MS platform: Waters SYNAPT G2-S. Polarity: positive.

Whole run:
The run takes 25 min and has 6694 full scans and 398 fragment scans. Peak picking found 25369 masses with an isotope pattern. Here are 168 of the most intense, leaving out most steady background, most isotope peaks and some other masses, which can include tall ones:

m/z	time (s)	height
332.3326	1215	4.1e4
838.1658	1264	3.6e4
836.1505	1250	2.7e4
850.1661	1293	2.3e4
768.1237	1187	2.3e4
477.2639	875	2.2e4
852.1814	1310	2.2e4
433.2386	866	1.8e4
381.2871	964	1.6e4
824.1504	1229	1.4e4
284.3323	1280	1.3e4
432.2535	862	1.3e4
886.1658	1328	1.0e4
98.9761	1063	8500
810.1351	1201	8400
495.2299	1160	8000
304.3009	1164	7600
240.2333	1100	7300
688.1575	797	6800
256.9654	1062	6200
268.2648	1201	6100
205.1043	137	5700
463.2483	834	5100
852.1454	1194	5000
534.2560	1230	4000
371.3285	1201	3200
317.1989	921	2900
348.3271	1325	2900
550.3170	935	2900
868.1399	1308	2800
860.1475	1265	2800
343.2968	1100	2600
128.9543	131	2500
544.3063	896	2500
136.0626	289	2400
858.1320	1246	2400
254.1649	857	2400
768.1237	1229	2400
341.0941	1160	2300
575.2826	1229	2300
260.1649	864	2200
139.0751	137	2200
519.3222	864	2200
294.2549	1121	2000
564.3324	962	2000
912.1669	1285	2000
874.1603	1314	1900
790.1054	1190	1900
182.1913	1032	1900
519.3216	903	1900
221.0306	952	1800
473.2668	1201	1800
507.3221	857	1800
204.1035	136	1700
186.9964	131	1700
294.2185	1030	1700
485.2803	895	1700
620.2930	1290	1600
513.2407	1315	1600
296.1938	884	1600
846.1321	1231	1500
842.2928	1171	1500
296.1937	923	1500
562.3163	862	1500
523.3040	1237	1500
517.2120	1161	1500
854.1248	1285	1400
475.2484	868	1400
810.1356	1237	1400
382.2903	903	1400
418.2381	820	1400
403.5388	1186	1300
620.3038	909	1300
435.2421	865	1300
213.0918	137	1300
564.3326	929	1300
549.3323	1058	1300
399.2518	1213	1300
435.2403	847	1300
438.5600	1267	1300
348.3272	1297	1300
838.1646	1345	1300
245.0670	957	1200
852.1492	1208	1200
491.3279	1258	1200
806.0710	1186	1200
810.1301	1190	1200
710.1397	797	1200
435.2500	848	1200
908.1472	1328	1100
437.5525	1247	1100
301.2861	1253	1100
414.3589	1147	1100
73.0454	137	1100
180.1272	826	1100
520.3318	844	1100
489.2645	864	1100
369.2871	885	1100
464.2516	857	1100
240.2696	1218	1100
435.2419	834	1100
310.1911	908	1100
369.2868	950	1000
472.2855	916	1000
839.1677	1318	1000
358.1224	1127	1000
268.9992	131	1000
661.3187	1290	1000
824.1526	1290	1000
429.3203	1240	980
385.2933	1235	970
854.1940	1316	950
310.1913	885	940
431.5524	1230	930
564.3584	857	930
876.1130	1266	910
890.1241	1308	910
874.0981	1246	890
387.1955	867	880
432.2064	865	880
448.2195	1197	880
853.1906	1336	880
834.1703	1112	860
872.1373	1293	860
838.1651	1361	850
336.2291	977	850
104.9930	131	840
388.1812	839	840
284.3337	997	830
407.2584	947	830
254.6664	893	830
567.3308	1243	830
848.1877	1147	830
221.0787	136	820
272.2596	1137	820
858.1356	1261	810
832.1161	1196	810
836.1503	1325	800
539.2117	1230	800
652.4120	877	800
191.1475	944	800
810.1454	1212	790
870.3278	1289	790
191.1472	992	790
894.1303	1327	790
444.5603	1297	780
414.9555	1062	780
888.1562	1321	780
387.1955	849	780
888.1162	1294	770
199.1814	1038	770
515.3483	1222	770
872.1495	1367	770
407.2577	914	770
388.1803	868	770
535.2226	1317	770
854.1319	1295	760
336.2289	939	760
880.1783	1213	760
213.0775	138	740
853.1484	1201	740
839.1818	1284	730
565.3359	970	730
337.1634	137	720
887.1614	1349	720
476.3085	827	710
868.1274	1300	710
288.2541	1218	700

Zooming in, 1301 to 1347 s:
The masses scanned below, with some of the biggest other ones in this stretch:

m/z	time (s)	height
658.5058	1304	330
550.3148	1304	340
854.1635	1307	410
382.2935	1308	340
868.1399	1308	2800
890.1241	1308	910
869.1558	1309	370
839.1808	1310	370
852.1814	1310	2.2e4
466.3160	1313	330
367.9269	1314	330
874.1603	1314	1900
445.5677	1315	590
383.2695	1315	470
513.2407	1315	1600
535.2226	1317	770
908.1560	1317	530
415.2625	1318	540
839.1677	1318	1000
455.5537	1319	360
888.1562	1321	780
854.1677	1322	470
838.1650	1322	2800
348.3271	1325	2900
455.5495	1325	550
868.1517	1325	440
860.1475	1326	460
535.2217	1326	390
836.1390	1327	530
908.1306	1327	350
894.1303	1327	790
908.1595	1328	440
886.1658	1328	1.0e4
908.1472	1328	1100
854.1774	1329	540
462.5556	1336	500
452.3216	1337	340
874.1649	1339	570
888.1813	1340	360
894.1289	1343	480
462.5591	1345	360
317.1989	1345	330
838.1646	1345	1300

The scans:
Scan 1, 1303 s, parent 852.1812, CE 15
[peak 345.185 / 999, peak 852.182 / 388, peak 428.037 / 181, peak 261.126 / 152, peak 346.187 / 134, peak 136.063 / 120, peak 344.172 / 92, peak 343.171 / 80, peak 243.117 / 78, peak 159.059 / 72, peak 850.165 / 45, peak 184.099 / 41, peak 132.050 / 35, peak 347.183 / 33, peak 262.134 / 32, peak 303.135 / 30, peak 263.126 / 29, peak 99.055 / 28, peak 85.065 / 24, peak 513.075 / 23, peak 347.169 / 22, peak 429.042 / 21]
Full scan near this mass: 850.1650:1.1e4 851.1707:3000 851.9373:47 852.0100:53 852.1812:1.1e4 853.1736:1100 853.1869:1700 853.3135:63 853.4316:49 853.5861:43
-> Ion C26H45N7O17P3S+, likely [M+H]+ of C26H44N7O17P3S; structure open. Confidence 0.94.
Possible structures for C26H44N7O17P3S [M+H]+ (probability): isovaleryl-coenzyme A, CC(C)CC(=O)SCCNC(=O)CCNC(=O)C(O)C(C)(C)COP(=O)(O)OP(=O)(O)OCC1OC(n2cnc3c(N)ncnc32)C(O)C1OP(=O)(O)O: 0.29; pentanoyl-CoA, CCCCC(=O)SCCNC(=O)CCNC(=O)C(O)C(C)(C)COP(=O)(O)OP(=O)(O)OCC1OC(n2cnc3c(N)ncnc32)C(O)C1OP(=O)(O)O: 0.14; methylbutanoyl-CoA, CCC(C)C(=O)SCCNC(=O)CCNC(=O)C(O)C(C)(C)COP(=O)(O)OP(=O)(O)OCC1OC(n2cnc3c(N)ncnc32)C(O)C1OP(=O)(O)O: 0.11; Pivalyl-Coenzyme A, CC(C)(C)C(=O)SCCNC(=O)CCNC(=O)C(O)C(C)(C)COP(=O)(O)OP(=O)(O)OCC1OC(n2cnc3c(N)ncnc32)C(O)C1OP(=O)(O)O: 0.03; other: 0.43
Fragment ions: 852.182 = C26H45N7O17P3S+ (precursor); 159.059 = C6H11N2OS+

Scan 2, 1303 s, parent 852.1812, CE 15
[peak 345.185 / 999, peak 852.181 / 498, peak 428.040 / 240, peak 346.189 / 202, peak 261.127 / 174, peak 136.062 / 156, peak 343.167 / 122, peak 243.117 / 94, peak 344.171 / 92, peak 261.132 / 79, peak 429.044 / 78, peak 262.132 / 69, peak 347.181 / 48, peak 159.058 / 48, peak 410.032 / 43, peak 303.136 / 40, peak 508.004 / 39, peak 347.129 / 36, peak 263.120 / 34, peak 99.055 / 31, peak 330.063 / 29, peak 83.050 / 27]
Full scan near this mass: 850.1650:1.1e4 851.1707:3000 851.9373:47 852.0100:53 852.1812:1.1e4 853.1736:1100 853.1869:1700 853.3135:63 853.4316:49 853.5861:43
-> Ion C26H45N7O17P3S+, likely [M+H]+ of C26H44N7O17P3S; structure open. Confidence 0.93.
Possible structures for C26H44N7O17P3S [M+H]+ (probability): isovaleryl-coenzyme A, CC(C)CC(=O)SCCNC(=O)CCNC(=O)C(O)C(C)(C)COP(=O)(O)OP(=O)(O)OCC1OC(n2cnc3c(N)ncnc32)C(O)C1OP(=O)(O)O: 0.29; pentanoyl-CoA, CCCCC(=O)SCCNC(=O)CCNC(=O)C(O)C(C)(C)COP(=O)(O)OP(=O)(O)OCC1OC(n2cnc3c(N)ncnc32)C(O)C1OP(=O)(O)O: 0.14; methylbutanoyl-CoA, CCC(C)C(=O)SCCNC(=O)CCNC(=O)C(O)C(C)(C)COP(=O)(O)OP(=O)(O)OCC1OC(n2cnc3c(N)ncnc32)C(O)C1OP(=O)(O)O: 0.11; Pivalyl-Coenzyme A, CC(C)(C)C(=O)SCCNC(=O)CCNC(=O)C(O)C(C)(C)COP(=O)(O)OP(=O)(O)OCC1OC(n2cnc3c(N)ncnc32)C(O)C1OP(=O)(O)O: 0.03; other: 0.43
Fragment ions: 852.181 = C26H45N7O17P3S+ (precursor); 159.058 = C6H11N2OS+

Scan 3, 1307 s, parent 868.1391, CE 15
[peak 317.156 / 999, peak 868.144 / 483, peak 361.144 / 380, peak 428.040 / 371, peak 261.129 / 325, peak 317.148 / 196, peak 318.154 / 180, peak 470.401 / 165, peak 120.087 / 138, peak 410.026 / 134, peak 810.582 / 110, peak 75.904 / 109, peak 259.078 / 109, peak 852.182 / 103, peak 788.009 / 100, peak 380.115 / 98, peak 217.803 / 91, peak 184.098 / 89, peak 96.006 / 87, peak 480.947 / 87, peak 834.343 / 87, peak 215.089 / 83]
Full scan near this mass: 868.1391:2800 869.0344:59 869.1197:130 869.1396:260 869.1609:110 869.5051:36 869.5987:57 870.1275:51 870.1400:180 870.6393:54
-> [M+H]+ of C25H40N7O19P3S; probably Succinyl-CoA, CC(C)(COP(=O)(O)OP(=O)(O)OCC1OC(n2cnc3c(N)ncnc32)C(O)C1OP(=O)(O)O)C(O)C(=O)NCCC(=O)NCCSC(=O)CCC(=O)O or a near isomer. Confidence 0.89.
Possible structures for C25H40N7O19P3S [M+H]+ (probability): Succinyl-CoA, CC(C)(COP(=O)(O)OP(=O)(O)OCC1OC(n2cnc3c(N)ncnc32)C(O)C1OP(=O)(O)O)C(O)C(=O)NCCC(=O)NCCSC(=O)CCC(=O)O: 0.38; Methylmalonyl-CoA, CC(C(=O)O)C(=O)SCCNC(=O)CCNC(=O)C(O)C(C)(C)COP(=O)(O)OP(=O)(O)OCC1OC(n2cnc3c(N)ncnc32)C(O)C1OP(=O)(O)O: 0.13; malonyl-CoA methyl ester, COC(=O)CC(=O)SCCNC(=O)CCNC(=O)C(O)C(C)(C)COP(=O)(O)OP(=O)(O)OCC1OC(n2cnc3c(N)ncnc32)C(O)C1OP(=O)(O)O: 0.04; other: 0.45

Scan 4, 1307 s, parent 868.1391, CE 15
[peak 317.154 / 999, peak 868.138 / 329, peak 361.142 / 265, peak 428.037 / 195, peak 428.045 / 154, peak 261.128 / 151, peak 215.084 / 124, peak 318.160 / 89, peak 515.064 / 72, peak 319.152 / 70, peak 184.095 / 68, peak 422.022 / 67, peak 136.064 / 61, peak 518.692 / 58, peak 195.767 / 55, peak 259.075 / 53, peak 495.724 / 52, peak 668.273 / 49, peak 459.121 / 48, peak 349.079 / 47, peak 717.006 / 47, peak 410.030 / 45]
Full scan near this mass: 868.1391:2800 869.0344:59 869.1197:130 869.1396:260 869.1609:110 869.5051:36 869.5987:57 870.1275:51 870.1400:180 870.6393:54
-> Likely Methylmalonyl-CoA, CC(C(=O)O)C(=O)SCCNC(=O)CCNC(=O)C(O)C(C)(C)COP(=O)(O)OP(=O)(O)OCC1OC(n2cnc3c(N)ncnc32)C(O)C1OP(=O)(O)O (C25H40N7O19P3S, [M+H]+). Confidence 0.82.
Possible structures for C25H40N7O19P3S [M+H]+ (probability): Methylmalonyl-CoA, CC(C(=O)O)C(=O)SCCNC(=O)CCNC(=O)C(O)C(C)(C)COP(=O)(O)OP(=O)(O)OCC1OC(n2cnc3c(N)ncnc32)C(O)C1OP(=O)(O)O: 0.82; CC(=O)C(O)C(=O)SCCNC(=O)CCNC(=O)C(O)C(C)(C)COP(=O)(O)OP(=O)(O)OCC1OC(n2cnc3c(N)ncnc32)C(O)C1OP(=O)(O)O: 0.04; other: 0.14

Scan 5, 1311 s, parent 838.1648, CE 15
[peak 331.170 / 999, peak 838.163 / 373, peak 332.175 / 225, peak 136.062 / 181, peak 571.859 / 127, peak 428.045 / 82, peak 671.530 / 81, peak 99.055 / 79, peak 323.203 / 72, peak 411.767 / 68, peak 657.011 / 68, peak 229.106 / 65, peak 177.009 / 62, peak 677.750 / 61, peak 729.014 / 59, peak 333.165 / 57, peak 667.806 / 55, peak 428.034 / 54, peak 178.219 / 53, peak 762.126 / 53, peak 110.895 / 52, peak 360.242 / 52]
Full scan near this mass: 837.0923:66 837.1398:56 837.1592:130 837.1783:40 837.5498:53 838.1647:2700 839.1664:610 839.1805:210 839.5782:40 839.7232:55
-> Ion C25H43N7O17P3S+, likely [M+H]+ of C25H42N7O17P3S; structure open. Confidence 0.95.
Fragment ions: 838.163 = C25H43N7O17P3S+ (precursor); 99.055 = C4H7N2O+

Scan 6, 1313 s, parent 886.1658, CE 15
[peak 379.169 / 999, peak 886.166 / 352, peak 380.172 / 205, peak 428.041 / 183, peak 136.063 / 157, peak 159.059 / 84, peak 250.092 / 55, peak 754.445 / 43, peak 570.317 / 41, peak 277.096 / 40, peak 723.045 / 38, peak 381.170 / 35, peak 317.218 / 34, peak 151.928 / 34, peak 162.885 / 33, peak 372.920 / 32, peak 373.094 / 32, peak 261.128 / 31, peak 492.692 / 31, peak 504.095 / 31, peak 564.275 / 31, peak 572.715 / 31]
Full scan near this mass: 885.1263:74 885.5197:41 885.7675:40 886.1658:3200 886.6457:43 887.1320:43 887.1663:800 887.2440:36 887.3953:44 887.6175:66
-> Likely Phenylacetyl-CoA, CC(C)(COP(=O)(O)OP(=O)(O)OCC1OC(n2cnc3c(N)ncnc32)C(O)C1OP(=O)(O)O)C(O)C(=O)NCCC(=O)NCCSC(=O)Cc1ccccc1 (C29H42N7O17P3S, [M+H]+). Confidence 0.74.
Possible structures for C29H42N7O17P3S [M+H]+ (probability): Phenylacetyl-CoA, CC(C)(COP(=O)(O)OP(=O)(O)OCC1OC(n2cnc3c(N)ncnc32)C(O)C1OP(=O)(O)O)C(O)C(=O)NCCC(=O)NCCSC(=O)Cc1ccccc1: 0.74; other: 0.26
Fragment ions: 886.166 = C29H43N7O17P3S+ (precursor); 159.059 = C6H11N2OS+

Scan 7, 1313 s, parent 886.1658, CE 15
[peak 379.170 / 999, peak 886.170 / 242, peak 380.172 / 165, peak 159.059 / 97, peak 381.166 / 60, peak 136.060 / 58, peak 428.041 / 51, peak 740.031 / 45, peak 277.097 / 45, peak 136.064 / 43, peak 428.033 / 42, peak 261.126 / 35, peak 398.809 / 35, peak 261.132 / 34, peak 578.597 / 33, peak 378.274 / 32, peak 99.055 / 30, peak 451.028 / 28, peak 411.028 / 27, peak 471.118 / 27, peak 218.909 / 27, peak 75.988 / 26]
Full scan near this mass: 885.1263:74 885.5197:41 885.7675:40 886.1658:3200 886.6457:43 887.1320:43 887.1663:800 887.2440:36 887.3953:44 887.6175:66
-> Likely Phenylacetyl-CoA, CC(C)(COP(=O)(O)OP(=O)(O)OCC1OC(n2cnc3c(N)ncnc32)C(O)C1OP(=O)(O)O)C(O)C(=O)NCCC(=O)NCCSC(=O)Cc1ccccc1 (C29H42N7O17P3S, [M+H]+). Confidence 0.75.
Possible structures for C29H42N7O17P3S [M+H]+ (probability): Phenylacetyl-CoA, CC(C)(COP(=O)(O)OP(=O)(O)OCC1OC(n2cnc3c(N)ncnc32)C(O)C1OP(=O)(O)O)C(O)C(=O)NCCC(=O)NCCSC(=O)Cc1ccccc1: 0.75; other: 0.25
Fragment ions: 886.170 = C29H43N7O17P3S+ (precursor); 159.059 = C6H11N2OS+

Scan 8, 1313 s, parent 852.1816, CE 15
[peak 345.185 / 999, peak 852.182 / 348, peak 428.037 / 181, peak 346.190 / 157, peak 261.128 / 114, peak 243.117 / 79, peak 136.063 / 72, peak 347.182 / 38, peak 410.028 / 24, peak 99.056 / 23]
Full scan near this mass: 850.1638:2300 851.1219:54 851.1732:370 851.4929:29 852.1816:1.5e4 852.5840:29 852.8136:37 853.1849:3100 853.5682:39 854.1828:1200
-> Ion C26H45N7O17P3S+, likely [M+H]+ of C26H44N7O17P3S; structure open. Confidence 0.96.
Possible structures for C26H44N7O17P3S [M+H]+ (probability): isovaleryl-coenzyme A, CC(C)CC(=O)SCCNC(=O)CCNC(=O)C(O)C(C)(C)COP(=O)(O)OP(=O)(O)OCC1OC(n2cnc3c(N)ncnc32)C(O)C1OP(=O)(O)O: 0.29; pentanoyl-CoA, CCCCC(=O)SCCNC(=O)CCNC(=O)C(O)C(C)(C)COP(=O)(O)OP(=O)(O)OCC1OC(n2cnc3c(N)ncnc32)C(O)C1OP(=O)(O)O: 0.14; methylbutanoyl-CoA, CCC(C)C(=O)SCCNC(=O)CCNC(=O)C(O)C(C)(C)COP(=O)(O)OP(=O)(O)OCC1OC(n2cnc3c(N)ncnc32)C(O)C1OP(=O)(O)O: 0.11; Pivalyl-Coenzyme A, CC(C)(C)C(=O)SCCNC(=O)CCNC(=O)C(O)C(C)(C)COP(=O)(O)OP(=O)(O)OCC1OC(n2cnc3c(N)ncnc32)C(O)C1OP(=O)(O)O: 0.03; other: 0.43

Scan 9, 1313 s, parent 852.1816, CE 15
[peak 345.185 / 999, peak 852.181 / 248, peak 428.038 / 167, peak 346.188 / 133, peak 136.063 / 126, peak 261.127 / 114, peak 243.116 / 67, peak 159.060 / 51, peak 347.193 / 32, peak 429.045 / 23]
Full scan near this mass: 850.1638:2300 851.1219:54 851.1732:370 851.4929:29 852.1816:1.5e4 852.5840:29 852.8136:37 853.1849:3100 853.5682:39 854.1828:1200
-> Ion C26H45N7O17P3S+, likely [M+H]+ of C26H44N7O17P3S; structure open. Confidence 0.97. Likely class: Fatty Acyls.
Possible structures for C26H44N7O17P3S [M+H]+ (probability): isovaleryl-coenzyme A, CC(C)CC(=O)SCCNC(=O)CCNC(=O)C(O)C(C)(C)COP(=O)(O)OP(=O)(O)OCC1OC(n2cnc3c(N)ncnc32)C(O)C1OP(=O)(O)O: 0.29; pentanoyl-CoA, CCCCC(=O)SCCNC(=O)CCNC(=O)C(O)C(C)(C)COP(=O)(O)OP(=O)(O)OCC1OC(n2cnc3c(N)ncnc32)C(O)C1OP(=O)(O)O: 0.14; methylbutanoyl-CoA, CCC(C)C(=O)SCCNC(=O)CCNC(=O)C(O)C(C)(C)COP(=O)(O)OP(=O)(O)OCC1OC(n2cnc3c(N)ncnc32)C(O)C1OP(=O)(O)O: 0.11; Pivalyl-Coenzyme A, CC(C)(C)C(=O)SCCNC(=O)CCNC(=O)C(O)C(C)(C)COP(=O)(O)OP(=O)(O)OCC1OC(n2cnc3c(N)ncnc32)C(O)C1OP(=O)(O)O: 0.03; other: 0.43

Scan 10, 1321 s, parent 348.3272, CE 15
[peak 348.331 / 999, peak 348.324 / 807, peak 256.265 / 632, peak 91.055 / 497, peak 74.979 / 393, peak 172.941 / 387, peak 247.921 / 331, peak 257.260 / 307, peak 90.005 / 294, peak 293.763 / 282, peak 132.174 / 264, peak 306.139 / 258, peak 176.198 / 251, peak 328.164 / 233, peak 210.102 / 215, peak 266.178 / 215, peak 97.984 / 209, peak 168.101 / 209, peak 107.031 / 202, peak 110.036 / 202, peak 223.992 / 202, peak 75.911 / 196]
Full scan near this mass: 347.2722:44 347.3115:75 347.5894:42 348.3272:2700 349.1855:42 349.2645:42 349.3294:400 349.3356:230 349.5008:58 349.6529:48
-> Best ion formula, uncertain: C23H42NO+. This spectrum alone may not be enough to confirm it. Much of the strong signal is not assigned to this ion.

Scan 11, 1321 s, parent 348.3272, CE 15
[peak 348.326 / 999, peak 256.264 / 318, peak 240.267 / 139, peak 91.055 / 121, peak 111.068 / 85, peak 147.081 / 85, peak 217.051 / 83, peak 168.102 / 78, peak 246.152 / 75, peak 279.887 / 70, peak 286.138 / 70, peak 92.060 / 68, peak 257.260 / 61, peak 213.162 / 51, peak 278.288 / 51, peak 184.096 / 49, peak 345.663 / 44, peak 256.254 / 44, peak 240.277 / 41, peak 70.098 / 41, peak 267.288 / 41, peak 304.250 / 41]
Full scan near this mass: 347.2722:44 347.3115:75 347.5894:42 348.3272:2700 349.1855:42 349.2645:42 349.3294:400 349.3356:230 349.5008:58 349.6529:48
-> Best ion formula, uncertain: C23H42NO+.

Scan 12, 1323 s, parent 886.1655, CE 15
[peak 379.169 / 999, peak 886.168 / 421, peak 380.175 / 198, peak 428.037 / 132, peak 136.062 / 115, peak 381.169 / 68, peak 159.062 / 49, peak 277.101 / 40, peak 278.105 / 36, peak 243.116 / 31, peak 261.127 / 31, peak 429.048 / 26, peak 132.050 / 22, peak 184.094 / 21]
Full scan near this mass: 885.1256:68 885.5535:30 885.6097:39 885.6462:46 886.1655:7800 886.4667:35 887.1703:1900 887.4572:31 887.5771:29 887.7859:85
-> Likely Phenylacetyl-CoA, CC(C)(COP(=O)(O)OP(=O)(O)OCC1OC(n2cnc3c(N)ncnc32)C(O)C1OP(=O)(O)O)C(O)C(=O)NCCC(=O)NCCSC(=O)Cc1ccccc1 (C29H42N7O17P3S, [M+H]+). Confidence 0.76.
Possible structures for C29H42N7O17P3S [M+H]+ (probability): Phenylacetyl-CoA, CC(C)(COP(=O)(O)OP(=O)(O)OCC1OC(n2cnc3c(N)ncnc32)C(O)C1OP(=O)(O)O)C(O)C(=O)NCCC(=O)NCCSC(=O)Cc1ccccc1: 0.76; other: 0.24

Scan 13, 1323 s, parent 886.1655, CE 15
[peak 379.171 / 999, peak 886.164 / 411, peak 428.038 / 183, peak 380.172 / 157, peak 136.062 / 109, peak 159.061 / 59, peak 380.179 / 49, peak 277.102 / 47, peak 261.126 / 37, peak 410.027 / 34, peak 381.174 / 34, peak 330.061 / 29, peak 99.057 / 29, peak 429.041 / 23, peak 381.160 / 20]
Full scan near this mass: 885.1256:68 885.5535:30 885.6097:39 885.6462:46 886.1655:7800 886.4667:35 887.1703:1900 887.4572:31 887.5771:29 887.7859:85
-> Likely Phenylacetyl-CoA, CC(C)(COP(=O)(O)OP(=O)(O)OCC1OC(n2cnc3c(N)ncnc32)C(O)C1OP(=O)(O)O)C(O)C(=O)NCCC(=O)NCCSC(=O)Cc1ccccc1 (C29H42N7O17P3S, [M+H]+). Confidence 0.77. Likely class: Fatty Acyls.
Possible structures for C29H42N7O17P3S [M+H]+ (probability): Phenylacetyl-CoA, CC(C)(COP(=O)(O)OP(=O)(O)OCC1OC(n2cnc3c(N)ncnc32)C(O)C1OP(=O)(O)O)C(O)C(=O)NCCC(=O)NCCSC(=O)Cc1ccccc1: 0.77; other: 0.23

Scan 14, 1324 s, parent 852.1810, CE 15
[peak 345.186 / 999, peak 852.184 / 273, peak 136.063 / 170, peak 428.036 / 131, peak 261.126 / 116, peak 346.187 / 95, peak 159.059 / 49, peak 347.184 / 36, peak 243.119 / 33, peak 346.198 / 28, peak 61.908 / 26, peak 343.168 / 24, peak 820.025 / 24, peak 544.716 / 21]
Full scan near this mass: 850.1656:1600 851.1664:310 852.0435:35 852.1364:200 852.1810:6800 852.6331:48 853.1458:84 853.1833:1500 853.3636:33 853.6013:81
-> Ion C26H45N7O17P3S+, likely [M+H]+ of C26H44N7O17P3S; structure open. Confidence 0.94.
Possible structures for C26H44N7O17P3S [M+H]+ (probability): isovaleryl-coenzyme A, CC(C)CC(=O)SCCNC(=O)CCNC(=O)C(O)C(C)(C)COP(=O)(O)OP(=O)(O)OCC1OC(n2cnc3c(N)ncnc32)C(O)C1OP(=O)(O)O: 0.29; pentanoyl-CoA, CCCCC(=O)SCCNC(=O)CCNC(=O)C(O)C(C)(C)COP(=O)(O)OP(=O)(O)OCC1OC(n2cnc3c(N)ncnc32)C(O)C1OP(=O)(O)O: 0.14; methylbutanoyl-CoA, CCC(C)C(=O)SCCNC(=O)CCNC(=O)C(O)C(C)(C)COP(=O)(O)OP(=O)(O)OCC1OC(n2cnc3c(N)ncnc32)C(O)C1OP(=O)(O)O: 0.11; Pivalyl-Coenzyme A, CC(C)(C)C(=O)SCCNC(=O)CCNC(=O)C(O)C(C)(C)COP(=O)(O)OP(=O)(O)OCC1OC(n2cnc3c(N)ncnc32)C(O)C1OP(=O)(O)O: 0.03; other: 0.43
Fragment ions: 852.184 = C26H45N7O17P3S+ (precursor); 159.059 = C6H11N2OS+

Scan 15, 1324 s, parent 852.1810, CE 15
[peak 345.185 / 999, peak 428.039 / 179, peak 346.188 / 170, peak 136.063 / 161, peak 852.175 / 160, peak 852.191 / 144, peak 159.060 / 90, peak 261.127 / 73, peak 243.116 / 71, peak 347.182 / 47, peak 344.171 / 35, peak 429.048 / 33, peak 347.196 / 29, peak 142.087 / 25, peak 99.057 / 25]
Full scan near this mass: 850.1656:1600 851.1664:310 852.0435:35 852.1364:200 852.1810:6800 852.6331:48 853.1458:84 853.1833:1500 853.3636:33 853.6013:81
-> Ion C26H45N7O17P3S+, likely [M+H]+ of C26H44N7O17P3S; structure open. Confidence 0.95.
Possible structures for C26H44N7O17P3S [M+H]+ (probability): isovaleryl-coenzyme A, CC(C)CC(=O)SCCNC(=O)CCNC(=O)C(O)C(C)(C)COP(=O)(O)OP(=O)(O)OCC1OC(n2cnc3c(N)ncnc32)C(O)C1OP(=O)(O)O: 0.29; pentanoyl-CoA, CCCCC(=O)SCCNC(=O)CCNC(=O)C(O)C(C)(C)COP(=O)(O)OP(=O)(O)OCC1OC(n2cnc3c(N)ncnc32)C(O)C1OP(=O)(O)O: 0.14; methylbutanoyl-CoA, CCC(C)C(=O)SCCNC(=O)CCNC(=O)C(O)C(C)(C)COP(=O)(O)OP(=O)(O)OCC1OC(n2cnc3c(N)ncnc32)C(O)C1OP(=O)(O)O: 0.11; Pivalyl-Coenzyme A, CC(C)(C)C(=O)SCCNC(=O)CCNC(=O)C(O)C(C)(C)COP(=O)(O)OP(=O)(O)OCC1OC(n2cnc3c(N)ncnc32)C(O)C1OP(=O)(O)O: 0.03; other: 0.43
Fragment ions: 852.175 = C26H45N7O17P3S+ (precursor); 159.060 = C6H11N2OS+

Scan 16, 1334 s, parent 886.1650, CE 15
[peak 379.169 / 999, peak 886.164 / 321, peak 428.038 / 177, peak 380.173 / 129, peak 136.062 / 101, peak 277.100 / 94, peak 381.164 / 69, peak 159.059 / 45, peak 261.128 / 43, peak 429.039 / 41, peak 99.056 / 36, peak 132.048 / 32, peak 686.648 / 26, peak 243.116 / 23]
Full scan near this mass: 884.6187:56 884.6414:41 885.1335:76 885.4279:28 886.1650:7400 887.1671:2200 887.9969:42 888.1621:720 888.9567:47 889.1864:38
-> Likely Phenylacetyl-CoA, CC(C)(COP(=O)(O)OP(=O)(O)OCC1OC(n2cnc3c(N)ncnc32)C(O)C1OP(=O)(O)O)C(O)C(=O)NCCC(=O)NCCSC(=O)Cc1ccccc1 (C29H42N7O17P3S, [M+H]+). Confidence 0.76.
Possible structures for C29H42N7O17P3S [M+H]+ (probability): Phenylacetyl-CoA, CC(C)(COP(=O)(O)OP(=O)(O)OCC1OC(n2cnc3c(N)ncnc32)C(O)C1OP(=O)(O)O)C(O)C(=O)NCCC(=O)NCCSC(=O)Cc1ccccc1: 0.76; other: 0.24
Fragment ions: 886.164 = C29H43N7O17P3S+ (precursor); 159.059 = C6H11N2OS+

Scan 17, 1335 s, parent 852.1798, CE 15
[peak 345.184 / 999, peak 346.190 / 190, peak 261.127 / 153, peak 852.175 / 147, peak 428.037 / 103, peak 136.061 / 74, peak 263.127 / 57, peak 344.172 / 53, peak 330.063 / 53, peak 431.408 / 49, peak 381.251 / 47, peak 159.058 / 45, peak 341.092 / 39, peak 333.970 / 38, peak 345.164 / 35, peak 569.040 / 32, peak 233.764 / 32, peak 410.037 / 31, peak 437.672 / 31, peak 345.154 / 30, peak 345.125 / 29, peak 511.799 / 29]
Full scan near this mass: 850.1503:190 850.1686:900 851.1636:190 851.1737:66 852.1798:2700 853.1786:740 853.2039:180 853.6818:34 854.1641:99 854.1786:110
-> Ion C26H45N7O17P3S+, likely [M+H]+ of C26H44N7O17P3S; structure open. Confidence 0.91.
Possible structures for C26H44N7O17P3S [M+H]+ (probability): isovaleryl-coenzyme A, CC(C)CC(=O)SCCNC(=O)CCNC(=O)C(O)C(C)(C)COP(=O)(O)OP(=O)(O)OCC1OC(n2cnc3c(N)ncnc32)C(O)C1OP(=O)(O)O: 0.29; pentanoyl-CoA, CCCCC(=O)SCCNC(=O)CCNC(=O)C(O)C(C)(C)COP(=O)(O)OP(=O)(O)OCC1OC(n2cnc3c(N)ncnc32)C(O)C1OP(=O)(O)O: 0.14; methylbutanoyl-CoA, CCC(C)C(=O)SCCNC(=O)CCNC(=O)C(O)C(C)(C)COP(=O)(O)OP(=O)(O)OCC1OC(n2cnc3c(N)ncnc32)C(O)C1OP(=O)(O)O: 0.11; Pivalyl-Coenzyme A, CC(C)(C)C(=O)SCCNC(=O)CCNC(=O)C(O)C(C)(C)COP(=O)(O)OP(=O)(O)OCC1OC(n2cnc3c(N)ncnc32)C(O)C1OP(=O)(O)O: 0.03; other: 0.43

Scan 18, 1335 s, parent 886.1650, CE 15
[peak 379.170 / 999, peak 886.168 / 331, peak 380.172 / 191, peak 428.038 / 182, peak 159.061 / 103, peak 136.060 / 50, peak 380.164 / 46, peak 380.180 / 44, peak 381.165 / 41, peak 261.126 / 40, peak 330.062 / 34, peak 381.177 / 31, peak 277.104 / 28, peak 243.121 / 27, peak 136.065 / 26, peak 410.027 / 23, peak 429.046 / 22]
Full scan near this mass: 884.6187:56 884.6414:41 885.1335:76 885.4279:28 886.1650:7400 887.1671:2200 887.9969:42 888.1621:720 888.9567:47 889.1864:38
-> Likely Phenylacetyl-CoA, CC(C)(COP(=O)(O)OP(=O)(O)OCC1OC(n2cnc3c(N)ncnc32)C(O)C1OP(=O)(O)O)C(O)C(=O)NCCC(=O)NCCSC(=O)Cc1ccccc1 (C29H42N7O17P3S, [M+H]+). Confidence 0.76.
Possible structures for C29H42N7O17P3S [M+H]+ (probability): Phenylacetyl-CoA, CC(C)(COP(=O)(O)OP(=O)(O)OCC1OC(n2cnc3c(N)ncnc32)C(O)C1OP(=O)(O)O)C(O)C(=O)NCCC(=O)NCCSC(=O)Cc1ccccc1: 0.76; other: 0.24

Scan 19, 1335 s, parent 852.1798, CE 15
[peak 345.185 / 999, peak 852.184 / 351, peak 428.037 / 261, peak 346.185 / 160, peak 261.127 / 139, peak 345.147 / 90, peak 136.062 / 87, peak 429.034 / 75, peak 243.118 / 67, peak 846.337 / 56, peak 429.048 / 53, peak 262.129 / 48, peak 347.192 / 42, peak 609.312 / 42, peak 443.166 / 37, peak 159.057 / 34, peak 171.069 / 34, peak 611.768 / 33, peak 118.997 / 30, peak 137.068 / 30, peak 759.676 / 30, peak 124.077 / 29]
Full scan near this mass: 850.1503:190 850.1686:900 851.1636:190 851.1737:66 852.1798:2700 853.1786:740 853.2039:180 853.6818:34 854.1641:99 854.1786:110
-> Ion C26H45N7O17P3S+, likely [M+H]+ of C26H44N7O17P3S; structure open. Confidence 0.92. Likely class: Fatty Acyls.
Possible structures for C26H44N7O17P3S [M+H]+ (probability): isovaleryl-coenzyme A, CC(C)CC(=O)SCCNC(=O)CCNC(=O)C(O)C(C)(C)COP(=O)(O)OP(=O)(O)OCC1OC(n2cnc3c(N)ncnc32)C(O)C1OP(=O)(O)O: 0.29; pentanoyl-CoA, CCCCC(=O)SCCNC(=O)CCNC(=O)C(O)C(C)(C)COP(=O)(O)OP(=O)(O)OCC1OC(n2cnc3c(N)ncnc32)C(O)C1OP(=O)(O)O: 0.14; methylbutanoyl-CoA, CCC(C)C(=O)SCCNC(=O)CCNC(=O)C(O)C(C)(C)COP(=O)(O)OP(=O)(O)OCC1OC(n2cnc3c(N)ncnc32)C(O)C1OP(=O)(O)O: 0.11; Pivalyl-Coenzyme A, CC(C)(C)C(=O)SCCNC(=O)CCNC(=O)C(O)C(C)(C)COP(=O)(O)OP(=O)(O)OCC1OC(n2cnc3c(N)ncnc32)C(O)C1OP(=O)(O)O: 0.03; other: 0.43

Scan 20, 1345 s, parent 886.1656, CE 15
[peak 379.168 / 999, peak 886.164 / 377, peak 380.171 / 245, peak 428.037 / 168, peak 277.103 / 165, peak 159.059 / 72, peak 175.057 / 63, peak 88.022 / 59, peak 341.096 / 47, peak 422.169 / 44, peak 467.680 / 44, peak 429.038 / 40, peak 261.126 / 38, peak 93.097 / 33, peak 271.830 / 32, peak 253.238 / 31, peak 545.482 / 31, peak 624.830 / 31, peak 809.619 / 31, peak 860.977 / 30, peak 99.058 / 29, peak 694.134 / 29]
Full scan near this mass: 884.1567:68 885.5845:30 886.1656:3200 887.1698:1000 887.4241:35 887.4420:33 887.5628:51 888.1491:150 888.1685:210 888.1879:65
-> Likely Phenylacetyl-CoA, CC(C)(COP(=O)(O)OP(=O)(O)OCC1OC(n2cnc3c(N)ncnc32)C(O)C1OP(=O)(O)O)C(O)C(=O)NCCC(=O)NCCSC(=O)Cc1ccccc1 (C29H42N7O17P3S, [M+H]+). Confidence 0.74. Likely class: Fatty Acyls.
Possible structures for C29H42N7O17P3S [M+H]+ (probability): Phenylacetyl-CoA, CC(C)(COP(=O)(O)OP(=O)(O)OCC1OC(n2cnc3c(N)ncnc32)C(O)C1OP(=O)(O)O)C(O)C(=O)NCCC(=O)NCCSC(=O)Cc1ccccc1: 0.74; other: 0.26
Fragment ions: 886.164 = C29H43N7O17P3S+ (precursor); 159.059 = C6H11N2OS+; 88.022 = C3H6NS+

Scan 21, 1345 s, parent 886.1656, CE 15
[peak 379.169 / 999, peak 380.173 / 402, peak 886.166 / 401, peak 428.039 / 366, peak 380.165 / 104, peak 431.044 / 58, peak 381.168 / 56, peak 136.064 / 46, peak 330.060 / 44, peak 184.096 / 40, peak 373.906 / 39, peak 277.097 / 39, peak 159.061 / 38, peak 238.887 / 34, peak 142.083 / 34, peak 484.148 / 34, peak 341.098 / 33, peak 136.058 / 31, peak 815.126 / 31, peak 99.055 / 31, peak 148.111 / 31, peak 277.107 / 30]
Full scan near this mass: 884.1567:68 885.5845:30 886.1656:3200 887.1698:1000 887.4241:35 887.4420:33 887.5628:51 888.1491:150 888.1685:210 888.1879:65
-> Likely Phenylacetyl-CoA, CC(C)(COP(=O)(O)OP(=O)(O)OCC1OC(n2cnc3c(N)ncnc32)C(O)C1OP(=O)(O)O)C(O)C(=O)NCCC(=O)NCCSC(=O)Cc1ccccc1 (C29H42N7O17P3S, [M+H]+). Confidence 0.72. Likely class: Fatty Acyls.
Possible structures for C29H42N7O17P3S [M+H]+ (probability): Phenylacetyl-CoA, CC(C)(COP(=O)(O)OP(=O)(O)OCC1OC(n2cnc3c(N)ncnc32)C(O)C1OP(=O)(O)O)C(O)C(=O)NCCC(=O)NCCSC(=O)Cc1ccccc1: 0.72; other: 0.28

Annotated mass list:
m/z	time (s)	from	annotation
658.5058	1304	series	probably an ethoxylated polymer, in a series with steps of C2H4O
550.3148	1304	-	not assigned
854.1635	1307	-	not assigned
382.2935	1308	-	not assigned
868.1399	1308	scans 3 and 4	likely Succinyl-CoA or an isomer, C25H40N7O19P3S [M+H]+
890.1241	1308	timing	probably [M+Na]+ of the molecule that gives 868.1399 (likely Succinyl-CoA or an isomer)
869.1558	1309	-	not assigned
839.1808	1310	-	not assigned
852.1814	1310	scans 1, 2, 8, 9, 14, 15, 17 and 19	probably C26H44N7O17P3S [M+H]+
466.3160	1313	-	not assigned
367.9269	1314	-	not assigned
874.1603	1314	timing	probably [M+Na]+ of the molecule that gives 852.1814 (C26H44N7O17P3S)
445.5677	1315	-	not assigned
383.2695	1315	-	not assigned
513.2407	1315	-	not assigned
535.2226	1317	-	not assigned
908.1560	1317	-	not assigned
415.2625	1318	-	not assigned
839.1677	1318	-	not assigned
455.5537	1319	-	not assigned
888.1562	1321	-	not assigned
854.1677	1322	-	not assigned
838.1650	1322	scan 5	probably C25H42N7O17P3S [M+H]+
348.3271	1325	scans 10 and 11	tentatively C23H42NO+ (the spectrum may be mixed)
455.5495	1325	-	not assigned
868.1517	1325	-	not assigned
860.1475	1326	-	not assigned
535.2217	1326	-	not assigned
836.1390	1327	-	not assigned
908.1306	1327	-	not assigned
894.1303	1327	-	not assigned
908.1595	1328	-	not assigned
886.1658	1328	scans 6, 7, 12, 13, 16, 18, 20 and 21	likely Phenylacetyl-CoA, C29H42N7O17P3S [M+H]+
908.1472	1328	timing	probably [M+Na]+ of the molecule that gives 886.1658 (likely Phenylacetyl-CoA)
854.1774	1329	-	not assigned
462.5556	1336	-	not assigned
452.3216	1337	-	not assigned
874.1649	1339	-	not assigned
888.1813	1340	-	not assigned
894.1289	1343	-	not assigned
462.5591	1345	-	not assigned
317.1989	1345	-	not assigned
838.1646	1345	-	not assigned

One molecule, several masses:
- At 1308 s, 2 masses probably come from one molecule, likely Succinyl-CoA or an isomer (C25H40N7O19P3S): 868.1399 [M+H]+ and 890.1241 [M+Na]+.
- At 1310 s, 2 masses probably come from one molecule, C26H44N7O17P3S: 852.1814 [M+H]+ and 874.1603 [M+Na]+.
- At 1328 s, 2 masses probably come from one molecule, likely Phenylacetyl-CoA (C29H42N7O17P3S): 886.1658 [M+H]+ and 908.1472 [M+Na]+.